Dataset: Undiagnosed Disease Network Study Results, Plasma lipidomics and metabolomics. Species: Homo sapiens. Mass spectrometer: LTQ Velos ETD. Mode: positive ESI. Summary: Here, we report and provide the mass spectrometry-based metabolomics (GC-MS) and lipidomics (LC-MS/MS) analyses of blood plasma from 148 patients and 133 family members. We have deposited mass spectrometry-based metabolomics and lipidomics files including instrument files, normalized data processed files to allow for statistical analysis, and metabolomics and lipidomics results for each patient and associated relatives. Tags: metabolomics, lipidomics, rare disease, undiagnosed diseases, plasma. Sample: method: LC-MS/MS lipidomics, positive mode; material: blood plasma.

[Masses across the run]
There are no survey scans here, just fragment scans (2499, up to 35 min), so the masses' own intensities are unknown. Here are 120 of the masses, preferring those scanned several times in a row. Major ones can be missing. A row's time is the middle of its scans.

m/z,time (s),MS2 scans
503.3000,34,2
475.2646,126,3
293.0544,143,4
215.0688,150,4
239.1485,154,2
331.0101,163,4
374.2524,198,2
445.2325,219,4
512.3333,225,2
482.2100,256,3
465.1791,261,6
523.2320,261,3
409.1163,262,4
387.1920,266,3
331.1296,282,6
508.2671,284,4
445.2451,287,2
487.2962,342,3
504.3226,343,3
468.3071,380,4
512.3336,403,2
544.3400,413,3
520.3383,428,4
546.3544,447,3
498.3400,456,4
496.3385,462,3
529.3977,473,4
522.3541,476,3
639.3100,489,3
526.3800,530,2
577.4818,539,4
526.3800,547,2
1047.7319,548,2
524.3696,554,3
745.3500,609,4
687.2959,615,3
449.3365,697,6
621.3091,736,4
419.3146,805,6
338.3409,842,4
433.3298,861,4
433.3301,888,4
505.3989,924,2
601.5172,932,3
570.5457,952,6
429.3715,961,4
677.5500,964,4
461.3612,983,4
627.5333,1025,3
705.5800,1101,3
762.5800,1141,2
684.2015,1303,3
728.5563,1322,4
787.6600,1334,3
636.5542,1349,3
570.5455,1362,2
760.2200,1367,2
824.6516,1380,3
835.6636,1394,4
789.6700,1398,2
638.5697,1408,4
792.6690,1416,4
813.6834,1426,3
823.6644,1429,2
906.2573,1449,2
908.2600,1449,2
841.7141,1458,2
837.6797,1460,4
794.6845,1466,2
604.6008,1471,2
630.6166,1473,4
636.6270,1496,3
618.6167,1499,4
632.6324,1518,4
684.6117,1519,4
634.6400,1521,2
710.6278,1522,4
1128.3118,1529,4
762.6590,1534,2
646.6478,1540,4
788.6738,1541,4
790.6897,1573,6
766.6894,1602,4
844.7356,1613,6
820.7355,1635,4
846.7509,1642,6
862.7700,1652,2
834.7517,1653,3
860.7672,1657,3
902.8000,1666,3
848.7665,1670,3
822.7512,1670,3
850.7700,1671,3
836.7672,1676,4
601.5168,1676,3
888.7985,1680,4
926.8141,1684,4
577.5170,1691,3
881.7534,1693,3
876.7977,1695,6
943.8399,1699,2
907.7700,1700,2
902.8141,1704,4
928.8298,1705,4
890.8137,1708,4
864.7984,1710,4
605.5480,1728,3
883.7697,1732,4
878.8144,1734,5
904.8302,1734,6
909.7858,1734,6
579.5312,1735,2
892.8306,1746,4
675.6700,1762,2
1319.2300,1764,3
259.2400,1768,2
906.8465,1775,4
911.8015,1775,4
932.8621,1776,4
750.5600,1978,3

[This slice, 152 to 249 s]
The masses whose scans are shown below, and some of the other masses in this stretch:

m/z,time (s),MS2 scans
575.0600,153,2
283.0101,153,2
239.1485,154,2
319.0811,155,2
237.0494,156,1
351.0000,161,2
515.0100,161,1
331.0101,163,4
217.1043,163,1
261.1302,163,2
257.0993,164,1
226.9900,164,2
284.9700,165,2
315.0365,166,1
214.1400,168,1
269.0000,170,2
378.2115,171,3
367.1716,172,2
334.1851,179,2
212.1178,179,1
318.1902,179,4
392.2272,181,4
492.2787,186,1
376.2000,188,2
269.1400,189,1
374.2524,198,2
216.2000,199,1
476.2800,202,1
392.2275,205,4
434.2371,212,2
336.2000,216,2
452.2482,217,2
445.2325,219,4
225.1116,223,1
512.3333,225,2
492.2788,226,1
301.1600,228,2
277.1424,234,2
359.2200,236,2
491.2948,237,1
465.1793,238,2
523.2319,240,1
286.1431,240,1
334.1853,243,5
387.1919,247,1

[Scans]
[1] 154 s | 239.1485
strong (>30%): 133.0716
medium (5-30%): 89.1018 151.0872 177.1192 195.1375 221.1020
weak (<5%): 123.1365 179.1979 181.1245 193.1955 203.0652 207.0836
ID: The ion is C10H23O6+. A better scan would help confirm this.

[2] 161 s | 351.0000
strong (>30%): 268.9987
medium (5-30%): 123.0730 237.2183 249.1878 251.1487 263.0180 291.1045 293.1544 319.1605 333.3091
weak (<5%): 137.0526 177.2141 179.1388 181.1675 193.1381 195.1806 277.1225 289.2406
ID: Reads as salt cluster ion (C8H12O8Na5+). A better scan would help confirm this. Confidence 0.86.

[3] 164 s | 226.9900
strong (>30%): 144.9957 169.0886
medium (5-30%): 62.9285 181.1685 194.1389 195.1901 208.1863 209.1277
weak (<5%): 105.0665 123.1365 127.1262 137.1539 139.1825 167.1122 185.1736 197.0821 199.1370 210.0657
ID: Reads as inorganic or metal-containing ion. A better scan would help confirm this. Confidence 0.78.

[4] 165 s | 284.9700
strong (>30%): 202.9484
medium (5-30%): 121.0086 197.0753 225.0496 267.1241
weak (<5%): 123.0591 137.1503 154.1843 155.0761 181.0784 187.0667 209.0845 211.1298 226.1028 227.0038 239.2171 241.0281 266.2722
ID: Reads as inorganic or metal-containing ion. A better scan would help confirm this. Confidence 0.60.

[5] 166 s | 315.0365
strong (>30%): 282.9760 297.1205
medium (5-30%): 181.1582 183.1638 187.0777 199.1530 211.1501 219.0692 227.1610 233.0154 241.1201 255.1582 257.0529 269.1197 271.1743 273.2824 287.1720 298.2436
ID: Reads as inorganic or metal-containing ion. A better scan would help confirm this. Confidence 0.78.

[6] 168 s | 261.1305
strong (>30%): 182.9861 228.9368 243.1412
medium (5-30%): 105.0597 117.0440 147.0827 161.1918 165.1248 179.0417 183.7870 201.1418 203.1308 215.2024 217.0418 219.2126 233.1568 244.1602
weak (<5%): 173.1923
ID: Ion formula probably C10H22NaO6+. This ion alone may not settle the call.

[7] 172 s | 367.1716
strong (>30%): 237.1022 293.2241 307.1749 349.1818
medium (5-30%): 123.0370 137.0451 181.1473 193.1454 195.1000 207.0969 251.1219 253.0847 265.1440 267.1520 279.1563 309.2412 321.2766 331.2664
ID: Ion formula probably C17H28NaO7+. A better scan would help confirm this.

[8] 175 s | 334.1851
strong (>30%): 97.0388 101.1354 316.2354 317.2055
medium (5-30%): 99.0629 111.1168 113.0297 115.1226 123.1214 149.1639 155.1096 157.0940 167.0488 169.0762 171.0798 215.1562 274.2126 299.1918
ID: The ion is C15H28NO7+. A better scan would help confirm this. Much of the strong signal is not assigned to this ion.

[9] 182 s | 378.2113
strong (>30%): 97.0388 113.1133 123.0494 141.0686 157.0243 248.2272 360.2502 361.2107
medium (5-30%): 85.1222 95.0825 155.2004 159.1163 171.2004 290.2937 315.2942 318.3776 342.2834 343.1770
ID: Fragments with one fitting formula: 159.1163 C12H15+, 97.0388 C4H5N2O+.

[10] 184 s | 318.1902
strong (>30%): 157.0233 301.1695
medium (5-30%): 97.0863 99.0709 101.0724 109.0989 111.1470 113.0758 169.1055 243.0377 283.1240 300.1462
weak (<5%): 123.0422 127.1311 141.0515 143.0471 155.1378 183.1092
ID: The ion is C15H28NO6+. A better scan would help confirm this. Much of the strong signal is not assigned to this ion.

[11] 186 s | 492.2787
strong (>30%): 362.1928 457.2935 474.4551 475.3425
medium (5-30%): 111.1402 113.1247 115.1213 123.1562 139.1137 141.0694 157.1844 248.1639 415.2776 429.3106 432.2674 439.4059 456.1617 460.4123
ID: The ion is C23H42NO10+. A better scan would help confirm this.

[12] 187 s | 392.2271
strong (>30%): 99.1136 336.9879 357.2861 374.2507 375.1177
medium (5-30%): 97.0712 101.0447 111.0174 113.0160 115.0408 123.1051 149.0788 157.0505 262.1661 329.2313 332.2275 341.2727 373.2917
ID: Fragments with one fitting formula: 157.0505 C8H5N4+.

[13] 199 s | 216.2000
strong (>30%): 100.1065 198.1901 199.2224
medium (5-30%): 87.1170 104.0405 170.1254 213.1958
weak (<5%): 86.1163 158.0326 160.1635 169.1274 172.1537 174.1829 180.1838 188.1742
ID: Neutral losses: H2O to 198.1901.

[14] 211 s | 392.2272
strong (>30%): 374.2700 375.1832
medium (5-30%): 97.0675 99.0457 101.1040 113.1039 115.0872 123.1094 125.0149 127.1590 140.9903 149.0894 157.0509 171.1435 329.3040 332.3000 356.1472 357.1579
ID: Ion formula probably C18H34NO8+. This spectrum alone may not be enough to confirm it. Much of the strong signal is not assigned to this ion.

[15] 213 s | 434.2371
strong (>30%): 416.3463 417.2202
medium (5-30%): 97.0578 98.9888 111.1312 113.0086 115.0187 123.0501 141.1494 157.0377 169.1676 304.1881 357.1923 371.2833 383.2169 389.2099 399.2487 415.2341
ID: Ion formula probably C20H36NO9+. A better scan would help confirm this. Much of the strong signal is not assigned to this ion.

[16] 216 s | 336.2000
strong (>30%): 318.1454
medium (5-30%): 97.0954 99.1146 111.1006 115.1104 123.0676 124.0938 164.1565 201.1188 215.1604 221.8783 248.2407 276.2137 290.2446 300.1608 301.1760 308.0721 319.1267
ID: Ion formula probably C15H30NO7+. A better scan would help confirm this.

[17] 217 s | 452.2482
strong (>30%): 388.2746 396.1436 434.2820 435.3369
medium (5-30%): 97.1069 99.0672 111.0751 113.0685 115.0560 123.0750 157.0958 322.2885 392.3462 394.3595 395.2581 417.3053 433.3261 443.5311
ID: Ion formula probably C20H38NO10+. This ion alone may not settle the call. Much of the strong signal is not assigned to this ion.

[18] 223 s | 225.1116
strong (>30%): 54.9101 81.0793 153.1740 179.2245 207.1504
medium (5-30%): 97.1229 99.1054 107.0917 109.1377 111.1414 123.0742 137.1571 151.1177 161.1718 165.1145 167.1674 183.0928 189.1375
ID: The ion is C12H17O4+. A better scan would help confirm this. Much of the strong signal is not assigned to this ion.

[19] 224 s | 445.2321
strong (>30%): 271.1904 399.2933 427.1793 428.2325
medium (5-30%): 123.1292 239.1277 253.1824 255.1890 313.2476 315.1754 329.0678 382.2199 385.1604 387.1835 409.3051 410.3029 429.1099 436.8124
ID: Ion formula probably C24H33N2O6+. A better scan would help confirm this.

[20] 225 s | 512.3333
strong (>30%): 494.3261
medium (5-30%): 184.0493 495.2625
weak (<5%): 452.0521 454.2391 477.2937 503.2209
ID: The ion is C24H51NO8P+. A better scan would help confirm this.

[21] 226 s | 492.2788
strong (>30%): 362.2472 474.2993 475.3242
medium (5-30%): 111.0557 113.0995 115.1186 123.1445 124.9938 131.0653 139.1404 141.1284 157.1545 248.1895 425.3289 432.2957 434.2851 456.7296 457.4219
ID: The ion is C23H42NO10+. A better scan would help confirm this.

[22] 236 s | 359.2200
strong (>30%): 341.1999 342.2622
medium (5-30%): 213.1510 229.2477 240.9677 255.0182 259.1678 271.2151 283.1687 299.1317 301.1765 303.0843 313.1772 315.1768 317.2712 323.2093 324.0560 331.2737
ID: Ion formula probably C22H31O4+. A better scan would help confirm this.

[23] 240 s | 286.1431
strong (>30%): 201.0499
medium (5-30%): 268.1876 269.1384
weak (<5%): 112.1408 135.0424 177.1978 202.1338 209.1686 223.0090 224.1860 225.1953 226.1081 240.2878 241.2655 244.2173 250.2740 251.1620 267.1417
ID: Ion formula probably C17H20NO3+.

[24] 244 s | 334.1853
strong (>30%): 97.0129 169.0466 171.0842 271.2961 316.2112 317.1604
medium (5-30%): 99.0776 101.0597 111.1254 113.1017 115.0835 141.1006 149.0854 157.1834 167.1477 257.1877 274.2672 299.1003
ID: The ion is C15H28NO7+. A better scan would help confirm this.

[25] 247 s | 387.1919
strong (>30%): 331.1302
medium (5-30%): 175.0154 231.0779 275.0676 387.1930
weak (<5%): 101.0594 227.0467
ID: Neutral losses: C4H8 to 331.1302. Tentative formulas, best first: C19H32O6P+ 0.56; C24H28NaO3+ 0.09. Top candidate: [M+H]+ of C19H31O6P. Under C19H32O6P+: fragments: 331.1302 C15H24O6P+, 275.0676 C11H16O6P+, 231.0779 C10H16O4P+, 175.0154 C6H8O4P+.

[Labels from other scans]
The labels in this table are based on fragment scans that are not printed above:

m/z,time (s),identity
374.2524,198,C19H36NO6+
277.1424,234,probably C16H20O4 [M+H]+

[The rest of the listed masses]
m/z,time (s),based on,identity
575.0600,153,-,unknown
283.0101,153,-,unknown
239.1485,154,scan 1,probably C10H23O6+
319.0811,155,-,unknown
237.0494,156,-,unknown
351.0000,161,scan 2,probably a salt cluster ion
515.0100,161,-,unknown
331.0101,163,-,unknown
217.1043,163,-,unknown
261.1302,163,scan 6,tentatively C10H22NaO6+
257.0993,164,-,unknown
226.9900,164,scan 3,probably an inorganic or metal-containing ion
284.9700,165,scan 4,probably an inorganic or metal-containing ion
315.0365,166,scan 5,probably an inorganic or metal-containing ion
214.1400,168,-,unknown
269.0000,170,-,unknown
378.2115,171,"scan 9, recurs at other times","unknown (perhaps background, or a peak's tail)"
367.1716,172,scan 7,tentatively C17H28NaO7+
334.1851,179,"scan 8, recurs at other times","probably C15H28NO7+ (the spectrum may be mixed) (perhaps background, or a peak's tail)"
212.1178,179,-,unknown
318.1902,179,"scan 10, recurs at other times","probably C15H28NO6+ (the spectrum may be mixed) (perhaps background, or a peak's tail)"
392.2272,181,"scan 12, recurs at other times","unknown (perhaps background, or a peak's tail)"
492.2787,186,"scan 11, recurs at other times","probably C23H42NO10+ (perhaps background, or a peak's tail)"
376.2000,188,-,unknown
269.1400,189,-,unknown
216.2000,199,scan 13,unknown
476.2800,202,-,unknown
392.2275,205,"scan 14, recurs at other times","tentatively C18H34NO8+ (the spectrum may be mixed) (perhaps background, or a peak's tail)"
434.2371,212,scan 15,tentatively C20H36NO9+ (the spectrum may be mixed)
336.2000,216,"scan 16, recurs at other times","tentatively C15H30NO7+ (perhaps background, or a peak's tail)"
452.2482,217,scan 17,tentatively C20H38NO10+ (the spectrum may be mixed)
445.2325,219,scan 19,tentatively C24H33N2O6+
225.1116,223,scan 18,probably C12H17O4+ (the spectrum may be mixed)
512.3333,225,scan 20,probably C24H51NO8P+
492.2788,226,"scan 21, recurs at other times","probably C23H42NO10+ (perhaps background, or a peak's tail)"
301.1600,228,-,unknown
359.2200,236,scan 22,tentatively C22H31O4+
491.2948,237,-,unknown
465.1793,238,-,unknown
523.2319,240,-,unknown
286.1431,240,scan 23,tentatively C17H20NO3+
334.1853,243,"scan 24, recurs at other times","probably C15H28NO7+ (perhaps background, or a peak's tail)"
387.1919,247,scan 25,unknown